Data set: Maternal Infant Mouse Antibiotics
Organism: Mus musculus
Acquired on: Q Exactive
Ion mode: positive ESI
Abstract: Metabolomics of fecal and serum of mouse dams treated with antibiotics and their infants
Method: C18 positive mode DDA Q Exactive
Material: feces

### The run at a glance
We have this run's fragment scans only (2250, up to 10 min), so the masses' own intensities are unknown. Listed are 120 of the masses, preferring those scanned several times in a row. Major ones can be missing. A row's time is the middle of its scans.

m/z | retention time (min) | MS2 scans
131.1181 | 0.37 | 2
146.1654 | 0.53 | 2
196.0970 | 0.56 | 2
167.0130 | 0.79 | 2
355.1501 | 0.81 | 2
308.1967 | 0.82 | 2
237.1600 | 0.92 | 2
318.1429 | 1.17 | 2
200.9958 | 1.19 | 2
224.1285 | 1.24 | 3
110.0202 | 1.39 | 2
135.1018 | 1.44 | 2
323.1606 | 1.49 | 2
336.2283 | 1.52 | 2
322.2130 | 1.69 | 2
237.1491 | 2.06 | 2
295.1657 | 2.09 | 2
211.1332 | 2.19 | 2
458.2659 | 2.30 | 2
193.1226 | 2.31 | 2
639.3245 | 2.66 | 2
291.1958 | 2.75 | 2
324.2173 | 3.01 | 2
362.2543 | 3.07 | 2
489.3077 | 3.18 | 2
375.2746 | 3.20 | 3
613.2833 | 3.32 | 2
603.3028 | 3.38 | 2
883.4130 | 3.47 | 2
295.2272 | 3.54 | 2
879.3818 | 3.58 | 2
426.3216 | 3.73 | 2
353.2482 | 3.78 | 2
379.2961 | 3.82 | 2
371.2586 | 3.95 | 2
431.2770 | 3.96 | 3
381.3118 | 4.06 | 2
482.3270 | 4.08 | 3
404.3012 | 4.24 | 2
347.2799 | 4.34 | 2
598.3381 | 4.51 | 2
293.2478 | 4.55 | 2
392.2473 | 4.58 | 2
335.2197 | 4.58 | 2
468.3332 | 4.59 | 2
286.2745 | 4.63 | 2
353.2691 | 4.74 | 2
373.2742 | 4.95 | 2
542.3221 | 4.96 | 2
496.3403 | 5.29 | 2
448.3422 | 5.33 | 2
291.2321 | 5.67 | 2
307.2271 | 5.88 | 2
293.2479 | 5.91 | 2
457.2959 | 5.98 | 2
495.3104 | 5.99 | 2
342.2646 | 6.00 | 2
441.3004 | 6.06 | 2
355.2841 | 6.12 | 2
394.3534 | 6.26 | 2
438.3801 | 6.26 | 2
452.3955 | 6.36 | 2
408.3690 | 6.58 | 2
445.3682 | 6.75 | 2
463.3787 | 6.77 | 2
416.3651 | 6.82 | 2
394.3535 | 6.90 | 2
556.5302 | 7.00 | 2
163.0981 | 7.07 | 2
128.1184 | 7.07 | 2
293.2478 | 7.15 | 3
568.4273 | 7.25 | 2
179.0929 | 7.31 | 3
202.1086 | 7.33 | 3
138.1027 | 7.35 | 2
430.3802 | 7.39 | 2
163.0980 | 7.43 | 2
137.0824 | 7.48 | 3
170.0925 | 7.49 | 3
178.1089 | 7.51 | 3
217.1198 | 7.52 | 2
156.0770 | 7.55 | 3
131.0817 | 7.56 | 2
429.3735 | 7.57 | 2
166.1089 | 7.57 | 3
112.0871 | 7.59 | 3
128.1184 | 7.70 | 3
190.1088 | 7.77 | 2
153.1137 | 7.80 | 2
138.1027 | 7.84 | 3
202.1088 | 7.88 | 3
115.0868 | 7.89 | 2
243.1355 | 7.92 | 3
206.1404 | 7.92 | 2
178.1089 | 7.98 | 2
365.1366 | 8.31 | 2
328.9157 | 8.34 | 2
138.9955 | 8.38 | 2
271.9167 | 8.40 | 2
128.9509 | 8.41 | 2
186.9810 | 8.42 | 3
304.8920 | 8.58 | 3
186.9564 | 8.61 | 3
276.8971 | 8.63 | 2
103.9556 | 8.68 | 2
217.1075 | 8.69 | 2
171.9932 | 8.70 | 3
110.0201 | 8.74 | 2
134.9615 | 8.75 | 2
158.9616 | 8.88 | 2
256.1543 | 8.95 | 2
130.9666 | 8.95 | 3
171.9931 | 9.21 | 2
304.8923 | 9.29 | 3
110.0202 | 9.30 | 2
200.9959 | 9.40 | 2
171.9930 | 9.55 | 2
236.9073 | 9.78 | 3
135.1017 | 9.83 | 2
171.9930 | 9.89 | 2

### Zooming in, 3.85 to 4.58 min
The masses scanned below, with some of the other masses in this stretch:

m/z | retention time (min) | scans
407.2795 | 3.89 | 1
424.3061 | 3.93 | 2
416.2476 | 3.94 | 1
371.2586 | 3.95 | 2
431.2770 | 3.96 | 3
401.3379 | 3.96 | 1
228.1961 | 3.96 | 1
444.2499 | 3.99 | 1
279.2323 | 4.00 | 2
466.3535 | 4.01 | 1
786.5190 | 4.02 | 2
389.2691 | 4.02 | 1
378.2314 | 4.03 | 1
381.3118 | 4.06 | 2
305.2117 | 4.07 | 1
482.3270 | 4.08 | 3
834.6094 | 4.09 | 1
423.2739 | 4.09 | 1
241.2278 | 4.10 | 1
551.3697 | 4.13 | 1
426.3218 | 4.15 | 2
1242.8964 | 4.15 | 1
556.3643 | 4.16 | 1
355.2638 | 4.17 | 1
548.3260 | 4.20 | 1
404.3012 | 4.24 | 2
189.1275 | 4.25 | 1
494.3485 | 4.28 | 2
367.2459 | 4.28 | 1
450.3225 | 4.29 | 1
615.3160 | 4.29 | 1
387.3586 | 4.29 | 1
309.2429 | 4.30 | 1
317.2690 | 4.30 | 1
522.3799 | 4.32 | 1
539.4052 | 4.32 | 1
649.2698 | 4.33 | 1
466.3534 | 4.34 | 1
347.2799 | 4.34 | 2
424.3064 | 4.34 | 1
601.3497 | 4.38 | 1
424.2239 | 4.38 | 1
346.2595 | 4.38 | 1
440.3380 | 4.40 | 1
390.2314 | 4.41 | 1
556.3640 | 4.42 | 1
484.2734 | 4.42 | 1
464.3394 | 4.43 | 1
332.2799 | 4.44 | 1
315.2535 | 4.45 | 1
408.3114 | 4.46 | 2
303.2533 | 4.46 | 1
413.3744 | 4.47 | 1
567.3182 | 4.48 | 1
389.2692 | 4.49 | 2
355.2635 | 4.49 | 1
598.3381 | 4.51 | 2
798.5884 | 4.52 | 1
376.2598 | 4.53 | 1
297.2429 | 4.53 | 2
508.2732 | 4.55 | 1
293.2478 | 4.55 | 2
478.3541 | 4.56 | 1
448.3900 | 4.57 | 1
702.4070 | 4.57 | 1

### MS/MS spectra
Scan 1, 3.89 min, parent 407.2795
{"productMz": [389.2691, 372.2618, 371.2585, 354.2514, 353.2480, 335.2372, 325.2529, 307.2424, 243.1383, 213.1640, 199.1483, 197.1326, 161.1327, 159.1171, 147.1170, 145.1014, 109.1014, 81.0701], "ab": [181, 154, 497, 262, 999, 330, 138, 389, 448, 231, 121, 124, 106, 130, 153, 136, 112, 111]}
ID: Putatively 3-alpha-7-beta-12-keto (C24H38O5, [M+H]+): CC(CCC(=O)O)C1CCC2C3C(O)CC4CC(O)CCC4(C)C3CC(=O)C12C. Class: Steroids and steroid derivatives.
Peak assignments: 81.0701 C6H9+; 109.1014 C8H13+; 145.1014 C11H13+; 147.1170 C11H15+; 159.1171 C12H15+; 161.1327 C12H17+; 197.1326 C15H17+; 199.1483 C15H19+; 213.1640 C16H21+; 307.2424 C23H31+; 325.2529 C23H33O+; 335.2372 C24H31O+; 353.2480 C24H33O2+; 371.2585 C24H35O3+; 389.2691 C24H37O4+

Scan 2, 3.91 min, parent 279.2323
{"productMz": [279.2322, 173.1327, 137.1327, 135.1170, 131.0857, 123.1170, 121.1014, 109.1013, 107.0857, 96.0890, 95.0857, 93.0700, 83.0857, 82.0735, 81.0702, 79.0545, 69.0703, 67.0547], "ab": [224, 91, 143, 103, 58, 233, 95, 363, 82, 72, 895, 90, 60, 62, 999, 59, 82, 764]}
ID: The ion is C18H31O2+. Class: Fatty Acyls.
Peak assignments: 67.0547 C5H7+; 69.0703 C5H9+; 79.0545 C6H7+; 81.0702 C6H9+; 83.0857 C6H11+; 93.0700 C7H9+; 95.0857 C7H11+; 107.0857 C8H11+; 109.1013 C8H13+; 123.1170 C9H15+; 131.0857 C10H11+; 135.1170 C10H15+; 137.1327 C10H17+; 279.2322 C18H31O2+ precursor

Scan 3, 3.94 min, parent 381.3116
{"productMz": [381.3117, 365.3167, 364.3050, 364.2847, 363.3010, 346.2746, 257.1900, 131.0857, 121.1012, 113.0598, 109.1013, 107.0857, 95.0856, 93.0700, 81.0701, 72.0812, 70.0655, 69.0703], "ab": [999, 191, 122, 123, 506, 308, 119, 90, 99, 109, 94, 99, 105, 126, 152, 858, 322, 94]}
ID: The ion is C22H41N2O3+.
Peak assignments: 69.0703 C5H9+; 70.0655 C4H8N+; 72.0812 C4H10N+; 81.0701 C6H9+; 93.0700 C7H9+; 95.0856 C7H11+; 107.0857 C8H11+; 109.1013 C8H13+; 113.0598 C6H9O2+; 131.0857 C10H11+; 346.2746 C22H36NO2+; 363.3010 C22H39N2O2+; 364.2847 C22H38NO3+; 381.3117 C22H41N2O3+ precursor

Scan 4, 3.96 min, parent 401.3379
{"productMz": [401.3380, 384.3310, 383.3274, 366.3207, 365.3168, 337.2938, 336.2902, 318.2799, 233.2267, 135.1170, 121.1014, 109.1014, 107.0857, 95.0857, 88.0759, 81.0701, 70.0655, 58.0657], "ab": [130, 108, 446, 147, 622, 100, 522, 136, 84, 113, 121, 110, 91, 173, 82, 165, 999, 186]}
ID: Ion C22H45N2O4+, likely [M+H]+ of C22H44N2O4; structure open.
Peak assignments: 58.0657 C3H8N+; 70.0655 C4H8N+; 81.0701 C6H9+; 88.0759 C4H10NO+; 95.0857 C7H11+; 107.0857 C8H11+; 109.1014 C8H13+; 135.1170 C10H15+; 318.2799 C21H36NO+; 336.2902 C21H38NO2+; 365.3168 C22H41N2O2+; 383.3274 C22H43N2O3+; 401.3380 C22H45N2O4+ precursor

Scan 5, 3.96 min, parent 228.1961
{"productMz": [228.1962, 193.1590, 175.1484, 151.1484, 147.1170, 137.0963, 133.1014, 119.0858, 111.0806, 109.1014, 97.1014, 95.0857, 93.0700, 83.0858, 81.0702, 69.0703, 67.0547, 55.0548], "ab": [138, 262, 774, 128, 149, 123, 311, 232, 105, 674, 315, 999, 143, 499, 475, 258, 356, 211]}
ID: The ion is C13H26NO2+. Class: Fatty Acyls.
Peak assignments: 55.0548 C4H7+; 67.0547 C5H7+; 69.0703 C5H9+; 81.0702 C6H9+; 83.0858 C6H11+; 93.0700 C7H9+; 95.0857 C7H11+; 97.1014 C7H13+; 109.1014 C8H13+; 111.0806 C7H11O+; 119.0858 C9H11+; 133.1014 C10H13+; 147.1170 C11H15+; 151.1484 C11H19+; 175.1484 C13H19+; 193.1590 C13H21O+; 228.1962 C13H26NO2+ precursor

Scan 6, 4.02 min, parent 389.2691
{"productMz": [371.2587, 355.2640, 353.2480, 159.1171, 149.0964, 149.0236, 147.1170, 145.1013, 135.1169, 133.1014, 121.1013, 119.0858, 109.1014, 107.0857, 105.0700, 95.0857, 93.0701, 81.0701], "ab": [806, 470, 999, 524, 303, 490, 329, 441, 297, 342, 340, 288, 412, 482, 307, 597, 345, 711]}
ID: The ion is C24H37O4+. A better scan would help confirm this.
Peak assignments: 81.0701 C6H9+; 93.0701 C7H9+; 95.0857 C7H11+; 105.0700 C8H9+; 107.0857 C8H11+; 109.1014 C8H13+; 119.0858 C9H11+; 133.1014 C10H13+; 135.1169 C10H15+; 145.1013 C11H13+; 147.1170 C11H15+; 149.0236 C8H5O3+; 149.0964 C10H13O+; 159.1171 C12H15+; 353.2480 C24H33O2+; 371.2587 C24H35O3+

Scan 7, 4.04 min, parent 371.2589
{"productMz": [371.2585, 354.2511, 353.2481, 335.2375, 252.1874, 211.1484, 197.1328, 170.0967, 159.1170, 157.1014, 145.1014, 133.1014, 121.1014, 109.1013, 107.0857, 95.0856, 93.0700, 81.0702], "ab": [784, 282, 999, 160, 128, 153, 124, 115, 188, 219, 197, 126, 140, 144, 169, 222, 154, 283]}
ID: Comes out with scan 1, and the two masses fit one molecule, C24H38O5, as [M+H]+ there and [M+H-2H2O]+ here. The ion is then C24H35O3+.
Peak assignments: 81.0702 C6H9+; 93.0700 C7H9+; 95.0856 C7H11+; 107.0857 C8H11+; 109.1013 C8H13+; 133.1014 C10H13+; 145.1014 C11H13+; 157.1014 C12H13+; 159.1170 C12H15+; 197.1328 C15H17+; 211.1484 C16H19+; 252.1874 C19H24+•; 335.2375 C24H31O+; 353.2481 C24H33O2+; 371.2585 C24H35O3+ precursor

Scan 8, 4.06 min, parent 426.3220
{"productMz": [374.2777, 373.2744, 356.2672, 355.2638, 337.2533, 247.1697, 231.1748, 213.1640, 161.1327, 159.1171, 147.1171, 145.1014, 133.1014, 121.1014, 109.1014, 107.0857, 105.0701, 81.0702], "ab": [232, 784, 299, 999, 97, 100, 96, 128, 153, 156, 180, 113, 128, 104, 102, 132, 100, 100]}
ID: Level 3: C24H40O5 | [M+NH4]+ | cholic acid or isomer | CC(CCC(=O)O)C1CCC2C3C(O)CC4CC(O)CCC4(C)C3CC(O)C12C. Belongs to Lipids and lipid-like molecules > Steroids and steroid derivatives.
Peak assignments: 81.0702 C6H9+; 105.0701 C8H9+; 107.0857 C8H11+; 133.1014 C10H13+; 145.1014 C11H13+; 147.1171 C11H15+; 159.1171 C12H15+; 161.1327 C12H17+; 213.1640 C16H21+; 337.2533 C24H33O+; 355.2638 C24H35O2+; 373.2744 C24H37O3+

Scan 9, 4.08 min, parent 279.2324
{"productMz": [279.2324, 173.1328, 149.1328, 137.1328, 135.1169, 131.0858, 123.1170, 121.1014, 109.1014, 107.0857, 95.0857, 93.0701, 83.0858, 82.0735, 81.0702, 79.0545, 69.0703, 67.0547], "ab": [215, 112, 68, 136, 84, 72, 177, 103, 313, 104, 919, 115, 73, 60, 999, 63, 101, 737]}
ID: The ion is C18H31O2+. Class: Fatty Acyls.
Peak assignments: 67.0547 C5H7+; 69.0703 C5H9+; 79.0545 C6H7+; 81.0702 C6H9+; 83.0858 C6H11+; 93.0701 C7H9+; 95.0857 C7H11+; 107.0857 C8H11+; 109.1014 C8H13+; 123.1170 C9H15+; 131.0858 C10H11+; 135.1169 C10H15+; 137.1328 C10H17+; 149.1328 C11H17+; 279.2324 C18H31O2+ precursor

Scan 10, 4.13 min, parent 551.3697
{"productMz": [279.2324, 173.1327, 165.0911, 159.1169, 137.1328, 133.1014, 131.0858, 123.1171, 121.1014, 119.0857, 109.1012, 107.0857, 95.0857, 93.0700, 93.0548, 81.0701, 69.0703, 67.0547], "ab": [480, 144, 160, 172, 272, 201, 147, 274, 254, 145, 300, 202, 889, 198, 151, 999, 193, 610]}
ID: Ion formula probably C30H51N2O7+.
Peak assignments: 67.0547 C5H7+; 69.0703 C5H9+; 81.0701 C6H9+; 93.0548 C3H9O3+; 93.0700 C7H9+; 95.0857 C7H11+; 107.0857 C8H11+; 109.1012 C8H13+; 119.0857 C9H11+; 123.1171 C9H15+; 131.0858 C10H11+; 133.1014 C10H13+; 137.1328 C10H17+; 159.1169 C12H15+; 165.0911 C10H13O2+; 173.1327 C13H17+; 279.2324 C18H31O2+

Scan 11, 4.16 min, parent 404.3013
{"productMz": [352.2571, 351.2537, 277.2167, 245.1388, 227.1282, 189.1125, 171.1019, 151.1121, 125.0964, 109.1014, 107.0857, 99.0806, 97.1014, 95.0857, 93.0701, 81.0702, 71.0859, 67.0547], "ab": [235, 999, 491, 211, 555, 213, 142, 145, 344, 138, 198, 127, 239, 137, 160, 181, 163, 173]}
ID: Ion C21H42NO6+, likely [M+NH4]+ of C21H38O6; structure open.
Peak assignments: 67.0547 C5H7+; 71.0859 C5H11+; 81.0702 C6H9+; 93.0701 C7H9+; 95.0857 C7H11+; 97.1014 C7H13+; 99.0806 C6H11O+; 107.0857 C8H11+; 109.1014 C8H13+; 125.0964 C8H13O+; 151.1121 C10H15O+; 171.1019 C9H15O3+; 189.1125 C9H17O4+; 245.1388 C12H21O5+; 277.2167 C18H29O2+; 351.2537 C21H35O4+

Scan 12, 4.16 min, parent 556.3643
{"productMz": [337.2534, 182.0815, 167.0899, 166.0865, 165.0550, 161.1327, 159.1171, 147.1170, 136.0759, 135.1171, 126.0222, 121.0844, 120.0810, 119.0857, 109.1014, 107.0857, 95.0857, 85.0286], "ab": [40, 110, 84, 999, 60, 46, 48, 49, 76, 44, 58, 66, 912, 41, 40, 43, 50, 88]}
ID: Phe-CA, CC(CCC(=O)NC(Cc1ccccc1)C(=O)O)C1CCC2C3C(O)CC4CC(O)CCC4(C)C3CC(O)C12C or a close isomer (C33H49NO6, [M+H]+). Class: Steroids and steroid derivatives.
Peak assignments: 85.0286 C4H5O2+; 95.0857 C7H11+; 107.0857 C8H11+; 109.1014 C8H13+; 119.0857 C9H11+; 120.0810 C8H10N+; 135.1171 C10H15+; 136.0759 C8H10NO+; 147.1170 C11H15+; 159.1171 C12H15+; 161.1327 C12H17+; 165.0550 C9H9O3+; 166.0865 C9H12NO2+; 182.0815 C9H12NO3+; 337.2534 C24H33O+

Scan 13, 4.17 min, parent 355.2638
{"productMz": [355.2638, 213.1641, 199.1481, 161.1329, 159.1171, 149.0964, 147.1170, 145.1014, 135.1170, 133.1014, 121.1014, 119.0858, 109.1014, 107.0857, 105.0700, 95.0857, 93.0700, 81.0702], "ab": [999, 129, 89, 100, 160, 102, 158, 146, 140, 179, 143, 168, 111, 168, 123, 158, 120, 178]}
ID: The ion is C24H35O2+. Class: Steroids and steroid derivatives. May be an in-source fragment.
Peak assignments: 81.0702 C6H9+; 93.0700 C7H9+; 95.0857 C7H11+; 105.0700 C8H9+; 107.0857 C8H11+; 109.1014 C8H13+; 119.0858 C9H11+; 133.1014 C10H13+; 135.1170 C10H15+; 145.1014 C11H13+; 147.1170 C11H15+; 149.0964 C10H13O+; 159.1171 C12H15+; 161.1329 C12H17+; 199.1481 C15H19+; 213.1641 C16H21+; 355.2638 C24H35O2+ precursor

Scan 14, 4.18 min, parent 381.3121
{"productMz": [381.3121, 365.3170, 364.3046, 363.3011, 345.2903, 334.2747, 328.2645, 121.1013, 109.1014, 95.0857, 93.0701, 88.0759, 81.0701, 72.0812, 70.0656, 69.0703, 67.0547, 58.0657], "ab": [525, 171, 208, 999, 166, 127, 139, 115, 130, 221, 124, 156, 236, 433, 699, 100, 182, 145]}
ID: Ion C22H41N2O3+, likely [M+H]+ of C22H40N2O3; structure open.
Peak assignments: 58.0657 C3H8N+; 67.0547 C5H7+; 69.0703 C5H9+; 70.0656 C4H8N+; 72.0812 C4H10N+; 81.0701 C6H9+; 88.0759 C4H10NO+; 93.0701 C7H9+; 95.0857 C7H11+; 109.1014 C8H13+; 328.2645 C22H34NO+; 334.2747 C21H36NO2+; 345.2903 C22H37N2O+; 363.3011 C22H39N2O2+; 381.3121 C22H41N2O3+ precursor

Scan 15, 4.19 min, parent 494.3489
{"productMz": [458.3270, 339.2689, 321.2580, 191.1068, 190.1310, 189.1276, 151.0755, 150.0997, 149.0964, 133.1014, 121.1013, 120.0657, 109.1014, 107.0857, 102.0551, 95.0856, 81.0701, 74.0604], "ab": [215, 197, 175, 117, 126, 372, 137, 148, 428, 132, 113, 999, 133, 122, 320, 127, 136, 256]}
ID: [M+H]+ of C28H47NO6. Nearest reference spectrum Thr-UDCA, CC(O)C(NC(=O)CCC(C)C1CCC2C3C(O)CC4CC(O)CCC4(C)C3CCC12C)C(=O)O; the fit is partial, so an isomer is as likely. Ambiguous: Thr-HDCA (CC(O)C(NC(=O)CCC(C)C1CCC2C3CC(O)C4CC(O)CCC4(C)C3CCC12C)C(=O)O) fits too.
Peak assignments: 81.0701 C6H9+; 95.0856 C7H11+; 102.0551 C4H8NO2+; 107.0857 C8H11+; 109.1014 C8H13+; 120.0657 C4H10NO3+; 133.1014 C10H13+; 189.1276 C13H17O+; 458.3270 C28H44NO4+

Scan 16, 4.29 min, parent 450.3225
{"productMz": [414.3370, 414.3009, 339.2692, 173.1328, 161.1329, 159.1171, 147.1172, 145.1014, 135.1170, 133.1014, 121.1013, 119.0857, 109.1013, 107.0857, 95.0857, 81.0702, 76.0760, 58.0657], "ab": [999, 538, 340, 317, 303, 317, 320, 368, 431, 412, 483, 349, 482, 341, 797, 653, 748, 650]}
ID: The ion is C26H44NO5+. Class: Steroids and steroid derivatives.
Peak assignments: 58.0657 C3H8N+; 76.0760 C3H10NO+; 81.0702 C6H9+; 95.0857 C7H11+; 107.0857 C8H11+; 109.1013 C8H13+; 119.0857 C9H11+; 133.1014 C10H13+; 135.1170 C10H15+; 145.1014 C11H13+; 147.1172 C11H15+; 159.1171 C12H15+; 161.1329 C12H17+; 173.1328 C13H17+; 339.2692 C24H35O+; 414.3009 C26H40NO3+

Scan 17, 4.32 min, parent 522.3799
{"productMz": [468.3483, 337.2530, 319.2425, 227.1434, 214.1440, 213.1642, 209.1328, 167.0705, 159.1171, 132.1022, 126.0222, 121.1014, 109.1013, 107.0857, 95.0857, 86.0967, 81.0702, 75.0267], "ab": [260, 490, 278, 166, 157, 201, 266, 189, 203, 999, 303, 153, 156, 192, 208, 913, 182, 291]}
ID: Likely Leucocholic acid, CC(C)CC(NC(=O)CCC(C)C1CCC2C3C(O)CC4CC(O)CCC4(C)C3CC(O)C12C)C(=O)O or a close isomer (C30H51NO6, [M+H]+). Class: Steroids and steroid derivatives.
Peak assignments: 81.0702 C6H9+; 86.0967 C5H12N+; 95.0857 C7H11+; 107.0857 C8H11+; 109.1013 C8H13+; 132.1022 C6H14NO2+; 159.1171 C12H15+; 167.0705 C9H11O3+; 209.1328 C16H17+; 213.1642 C16H21+; 214.1440 C11H20NO3+; 227.1434 C16H19O+; 468.3483 C30H46NO3+

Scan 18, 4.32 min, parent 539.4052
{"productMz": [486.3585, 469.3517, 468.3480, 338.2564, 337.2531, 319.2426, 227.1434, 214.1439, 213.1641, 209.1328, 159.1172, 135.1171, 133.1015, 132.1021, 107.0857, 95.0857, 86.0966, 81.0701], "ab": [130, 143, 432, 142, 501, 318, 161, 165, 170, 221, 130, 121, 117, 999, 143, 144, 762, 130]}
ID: Elutes with scan 17, and together they fit one molecule, C30H51NO6, as [M+H]+ there and [M+NH4]+ here. The ion is then C30H55N2O6+.
Peak assignments: 81.0701 C6H9+; 86.0966 C5H12N+; 95.0857 C7H11+; 107.0857 C8H11+; 132.1021 C6H14NO2+; 133.1015 C10H13+; 135.1171 C10H15+; 159.1172 C12H15+; 209.1328 C16H17+; 213.1641 C16H21+; 214.1439 C11H20NO3+; 227.1434 C16H19O+; 468.3480 C30H46NO3+; 486.3585 C30H48NO4+

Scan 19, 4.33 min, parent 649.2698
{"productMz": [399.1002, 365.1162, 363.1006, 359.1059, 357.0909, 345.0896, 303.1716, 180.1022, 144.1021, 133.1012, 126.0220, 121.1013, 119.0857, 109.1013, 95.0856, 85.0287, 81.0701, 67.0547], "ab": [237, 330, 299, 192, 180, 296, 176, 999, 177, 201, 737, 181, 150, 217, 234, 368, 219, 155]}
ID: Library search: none. No formula scored well. By mass alone: 144.1021 C7H14NO2+, 133.1012 C10H13+, 119.0857 C9H11+, 109.1013 C8H13+, 95.0856 C7H11+, 85.0287 C4H5O2+, 81.0701 C6H9+, 67.0547 C5H7+.

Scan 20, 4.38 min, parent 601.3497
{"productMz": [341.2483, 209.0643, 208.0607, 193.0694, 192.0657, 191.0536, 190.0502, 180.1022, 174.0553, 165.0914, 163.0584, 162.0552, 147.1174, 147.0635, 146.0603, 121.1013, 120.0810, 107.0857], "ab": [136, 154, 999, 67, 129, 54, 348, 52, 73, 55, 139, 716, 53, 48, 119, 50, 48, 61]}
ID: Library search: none. No formula scored well. By mass alone: 165.0914 C10H13O2+, 147.1174 C11H15+, 107.0857 C8H11+.

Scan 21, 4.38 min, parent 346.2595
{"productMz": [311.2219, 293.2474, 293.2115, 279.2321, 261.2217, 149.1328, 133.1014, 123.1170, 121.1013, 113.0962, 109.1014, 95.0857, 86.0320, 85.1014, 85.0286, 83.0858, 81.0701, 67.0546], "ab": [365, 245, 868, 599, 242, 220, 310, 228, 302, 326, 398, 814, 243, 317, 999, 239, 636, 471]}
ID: acylcarnitine; CAR 11:0;O; C18H35NO5; [M+H]+. Only the carbons, unsaturation and extra oxygens of the chain are known.
Peak assignments: 67.0546 C5H7+; 81.0701 C6H9+; 83.0858 C6H11+; 85.0286 C4H5O2+; 85.1014 C6H13+; 95.0857 C7H11+; 109.1014 C8H13+; 113.0962 C7H13O+; 123.1170 C9H15+; 133.1014 C10H13+; 149.1328 C11H17+; 293.2115 C18H29O3+; 311.2219 C18H31O4+

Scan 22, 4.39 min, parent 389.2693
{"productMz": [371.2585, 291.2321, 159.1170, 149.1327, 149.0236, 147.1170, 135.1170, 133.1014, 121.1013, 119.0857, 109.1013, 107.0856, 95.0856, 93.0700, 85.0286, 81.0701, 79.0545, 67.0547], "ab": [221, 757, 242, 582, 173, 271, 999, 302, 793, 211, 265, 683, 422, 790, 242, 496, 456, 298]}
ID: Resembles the [M+H-H2O]+ spectrum of ChenoDeoxyCholic acid (CC(CCC(=O)O)C1CCC2C3C(O)CC4CC(O)CCC4(C)C3CCC12C, m/z 375.2894); the precursor differs by +O -H2. That gives C24H37O4+. The link is tentative.
Peak assignments: 67.0547 C5H7+; 79.0545 C6H7+; 81.0701 C6H9+; 93.0700 C7H9+; 95.0856 C7H11+; 107.0856 C8H11+; 109.1013 C8H13+; 119.0857 C9H11+; 133.1014 C10H13+; 135.1170 C10H15+; 147.1170 C11H15+; 149.1327 C11H17+; 159.1170 C12H15+; 371.2585 C24H35O3+

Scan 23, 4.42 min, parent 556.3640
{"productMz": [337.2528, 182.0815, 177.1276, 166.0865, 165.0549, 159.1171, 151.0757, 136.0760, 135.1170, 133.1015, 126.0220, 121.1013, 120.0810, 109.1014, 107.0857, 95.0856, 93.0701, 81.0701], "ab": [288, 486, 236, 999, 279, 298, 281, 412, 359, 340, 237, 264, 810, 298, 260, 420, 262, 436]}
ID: Ion C33H50NO6+, likely [M+H]+ of C33H49NO6; structure open. Class: Steroids and steroid derivatives.
Peak assignments: 81.0701 C6H9+; 93.0701 C7H9+; 95.0856 C7H11+; 107.0857 C8H11+; 109.1014 C8H13+; 120.0810 C8H10N+; 133.1015 C10H13+; 135.1170 C10H15+; 136.0760 C8H10NO+; 151.0757 C9H11O2+; 159.1171 C12H15+; 165.0549 C9H9O3+; 166.0865 C9H12NO2+; 177.1276 C12H17O+; 182.0815 C9H12NO3+; 337.2528 C24H33O+

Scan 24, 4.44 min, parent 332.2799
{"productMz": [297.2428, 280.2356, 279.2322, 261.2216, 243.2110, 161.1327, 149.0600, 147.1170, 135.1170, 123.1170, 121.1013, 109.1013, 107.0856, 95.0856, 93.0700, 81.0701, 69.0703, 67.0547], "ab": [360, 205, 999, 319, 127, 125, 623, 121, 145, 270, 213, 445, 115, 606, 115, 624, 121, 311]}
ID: Ion C18H38NO4+, likely [M+NH4]+ of C18H34O4; structure open.
Peak assignments: 67.0547 C5H7+; 69.0703 C5H9+; 81.0701 C6H9+; 93.0700 C7H9+; 95.0856 C7H11+; 107.0856 C8H11+; 109.1013 C8H13+; 123.1170 C9H15+; 135.1170 C10H15+; 147.1170 C11H15+; 161.1327 C12H17+; 243.2110 C18H27+; 261.2216 C18H29O+; 279.2322 C18H31O2+; 297.2428 C18H33O3+

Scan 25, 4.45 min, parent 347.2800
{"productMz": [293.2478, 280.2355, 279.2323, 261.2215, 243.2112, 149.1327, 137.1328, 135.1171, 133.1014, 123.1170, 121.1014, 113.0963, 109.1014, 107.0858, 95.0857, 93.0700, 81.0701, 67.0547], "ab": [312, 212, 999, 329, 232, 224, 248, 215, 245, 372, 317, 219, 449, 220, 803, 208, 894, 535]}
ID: Ion C19H39O5+, likely [M+H]+ of C19H38O5; structure open. Class: Fatty Acyls.
Peak assignments: 67.0547 C5H7+; 81.0701 C6H9+; 93.0700 C7H9+; 95.0857 C7H11+; 107.0858 C8H11+; 109.1014 C8H13+; 113.0963 C7H13O+; 123.1170 C9H15+; 133.1014 C10H13+; 135.1171 C10H15+; 137.1328 C10H17+; 149.1327 C11H17+; 243.2112 C18H27+; 261.2215 C18H29O+; 279.2323 C18H31O2+; 293.2478 C19H33O2+

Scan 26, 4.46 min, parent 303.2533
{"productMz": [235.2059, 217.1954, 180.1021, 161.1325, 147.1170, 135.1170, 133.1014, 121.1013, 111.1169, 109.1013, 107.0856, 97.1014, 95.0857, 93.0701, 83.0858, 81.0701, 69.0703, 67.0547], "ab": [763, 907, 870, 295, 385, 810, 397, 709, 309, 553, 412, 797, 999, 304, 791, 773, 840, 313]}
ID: Ion C17H35O4+, likely [M+H]+ of C17H34O4; structure open. Class: Fatty Acyls.
Possible structures for C17H34O4 [M+H]+ (probability): methyl 10,16-dihydroxyhexadecanoate, COC(=O)CCCCCCCCC(O)CCCCCCO (28%); methyl 9,16-dihydroxyhexadecanoate, COC(=O)CCCCCCCC(O)CCCCCCCO (14%); methyl 7,16-dihydroxyhexadecanoate, COC(=O)CCCCCC(O)CCCCCCCCCO (4%); methyl 8,16-dihydroxyhexadecanoate, COC(=O)CCCCCCC(O)CCCCCCCCO (3%); other (51%)
Peak assignments: 67.0547 C5H7+; 69.0703 C5H9+; 81.0701 C6H9+; 83.0858 C6H11+; 93.0701 C7H9+; 95.0857 C7H11+; 97.1014 C7H13+; 107.0856 C8H11+; 109.1013 C8H13+; 111.1169 C8H15+; 133.1014 C10H13+; 135.1170 C10H15+; 147.1170 C11H15+; 161.1325 C12H17+; 217.1954 C16H25+; 235.2059 C16H27O+

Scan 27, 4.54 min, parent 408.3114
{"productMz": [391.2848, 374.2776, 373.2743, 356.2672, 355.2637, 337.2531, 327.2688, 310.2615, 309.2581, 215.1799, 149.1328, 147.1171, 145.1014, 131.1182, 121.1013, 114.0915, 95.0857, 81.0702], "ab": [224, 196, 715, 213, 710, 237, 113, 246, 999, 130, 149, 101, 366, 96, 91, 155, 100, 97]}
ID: The ion is C24H42NO4+. Class: Steroids and steroid derivatives.
Peak assignments: 81.0702 C6H9+; 95.0857 C7H11+; 145.1014 C11H13+; 147.1171 C11H15+; 149.1328 C11H17+; 215.1799 C16H23+; 309.2581 C23H33+; 327.2688 C23H35O+; 337.2531 C24H33O+; 355.2637 C24H35O2+; 373.2743 C24H37O3+; 391.2848 C24H39O4+

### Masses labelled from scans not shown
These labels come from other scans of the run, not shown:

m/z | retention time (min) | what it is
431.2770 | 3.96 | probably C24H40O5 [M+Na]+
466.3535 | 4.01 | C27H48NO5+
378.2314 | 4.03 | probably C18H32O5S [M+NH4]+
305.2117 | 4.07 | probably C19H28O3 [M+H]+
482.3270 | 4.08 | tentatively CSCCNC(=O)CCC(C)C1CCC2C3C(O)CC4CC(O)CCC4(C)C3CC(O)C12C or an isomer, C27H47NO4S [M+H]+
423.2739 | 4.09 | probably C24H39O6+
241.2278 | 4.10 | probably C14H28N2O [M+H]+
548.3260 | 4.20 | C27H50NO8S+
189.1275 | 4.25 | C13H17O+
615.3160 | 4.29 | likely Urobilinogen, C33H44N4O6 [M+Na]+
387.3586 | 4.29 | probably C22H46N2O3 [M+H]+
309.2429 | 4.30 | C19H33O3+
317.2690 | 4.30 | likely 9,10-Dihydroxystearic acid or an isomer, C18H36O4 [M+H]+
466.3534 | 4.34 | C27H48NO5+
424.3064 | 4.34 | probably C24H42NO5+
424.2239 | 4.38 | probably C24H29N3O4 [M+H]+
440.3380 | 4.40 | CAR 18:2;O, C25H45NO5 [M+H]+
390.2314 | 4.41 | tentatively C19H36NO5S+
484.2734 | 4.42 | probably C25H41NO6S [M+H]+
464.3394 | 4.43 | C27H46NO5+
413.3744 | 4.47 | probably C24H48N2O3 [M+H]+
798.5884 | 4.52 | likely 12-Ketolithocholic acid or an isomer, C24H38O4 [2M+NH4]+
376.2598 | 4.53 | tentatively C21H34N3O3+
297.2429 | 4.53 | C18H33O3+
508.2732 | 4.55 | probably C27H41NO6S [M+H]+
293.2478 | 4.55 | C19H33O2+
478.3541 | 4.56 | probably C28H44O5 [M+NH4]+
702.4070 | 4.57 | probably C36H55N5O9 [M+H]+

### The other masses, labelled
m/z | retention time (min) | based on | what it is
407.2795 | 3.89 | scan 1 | putatively 3-alpha-7-beta-12-keto, C24H38O5 [M+H]+
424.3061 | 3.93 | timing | probably [M+NH4]+ of the molecule that gives 407.2795 (putatively 3-alpha-7-beta-12-keto)
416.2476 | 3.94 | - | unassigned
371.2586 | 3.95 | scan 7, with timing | probably [M+H-2H2O]+ of the molecule that gives 407.2795 (putatively 3-alpha-7-beta-12-keto)
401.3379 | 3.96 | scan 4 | probably C22H44N2O4 [M+H]+
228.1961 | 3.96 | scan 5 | C13H26NO2+
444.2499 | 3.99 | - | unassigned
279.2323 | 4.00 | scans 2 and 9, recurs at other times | C18H31O2+ (perhaps background, or a peak's tail)
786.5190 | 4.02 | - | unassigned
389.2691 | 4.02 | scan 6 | probably C24H37O4+
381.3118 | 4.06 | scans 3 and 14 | probably C22H40N2O3 [M+H]+
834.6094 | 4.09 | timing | probably [2M+NH4]+ of the molecule that gives 426.3218 (tentatively cholic acid or an isomer)
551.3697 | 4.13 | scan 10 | tentatively C30H51N2O7+
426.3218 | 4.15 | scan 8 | tentatively cholic acid or an isomer, C24H40O5 [M+NH4]+
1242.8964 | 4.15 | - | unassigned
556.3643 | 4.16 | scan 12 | Phe-CA or an isomer, C33H49NO6 [M+H]+
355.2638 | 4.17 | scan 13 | C24H35O2+
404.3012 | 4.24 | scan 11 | probably C21H38O6 [M+NH4]+
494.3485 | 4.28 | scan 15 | tentatively Thr-UDCA or an isomer, C28H47NO6 [M+H]+
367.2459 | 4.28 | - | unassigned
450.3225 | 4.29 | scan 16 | C26H44NO5+
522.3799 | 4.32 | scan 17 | likely Leucocholic acid or an isomer, C30H51NO6 [M+H]+
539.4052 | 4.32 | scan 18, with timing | probably [M+NH4]+ of the molecule that gives 522.3799 (likely Leucocholic acid or an isomer)
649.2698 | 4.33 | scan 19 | unassigned
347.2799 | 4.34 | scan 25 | probably C19H38O5 [M+H]+
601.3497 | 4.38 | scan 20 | unassigned
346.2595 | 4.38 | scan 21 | CAR 11:0;O, C18H35NO5 [M+H]+
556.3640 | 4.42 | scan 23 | probably C33H49NO6 [M+H]+
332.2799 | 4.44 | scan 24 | probably C18H34O4 [M+NH4]+
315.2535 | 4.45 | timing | probably [M+H]+ of the molecule that gives 332.2799 (C18H34O4)
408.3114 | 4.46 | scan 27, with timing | probably [M+NH4]+ of the molecule that gives 798.5884 (likely 12-Ketolithocholic acid or an isomer)
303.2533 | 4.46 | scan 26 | probably C17H34O4 [M+H]+
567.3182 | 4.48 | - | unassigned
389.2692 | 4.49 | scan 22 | C24H37O4+
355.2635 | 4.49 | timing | probably [M+H-2H2O]+ of the molecule that gives 798.5884 (likely 12-Ketolithocholic acid or an isomer)
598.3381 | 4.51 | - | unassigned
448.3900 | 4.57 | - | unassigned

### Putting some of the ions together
- At 3.89 min, 3 masses probably come from one molecule, putatively 3-alpha-7-beta-12-keto (C24H38O5): 407.2795 [M+H]+, 424.3061 [M+NH4]+ and 371.2586 [M+H-2H2O]+.
- At 4.15 min, 2 masses probably come from one molecule, tentatively cholic acid or an isomer (C24H40O5): 426.3218 [M+NH4]+ and 834.6094 [2M+NH4]+.
- At 4.32 min, 2 masses probably come from one molecule, likely Leucocholic acid or an isomer (C30H51NO6): 522.3799 [M+H]+ and 539.4052 [M+NH4]+.
- At 4.44 min, 2 masses probably come from one molecule, C18H34O4: 332.2799 [M+NH4]+ and 315.2535 [M+H]+.
- At 4.52 min, 3 masses probably come from one molecule, likely 12-Ketolithocholic acid or an isomer (C24H38O4): 798.5884 [2M+NH4]+, 408.3114 [M+NH4]+ and 355.2635 [M+H-2H2O]+.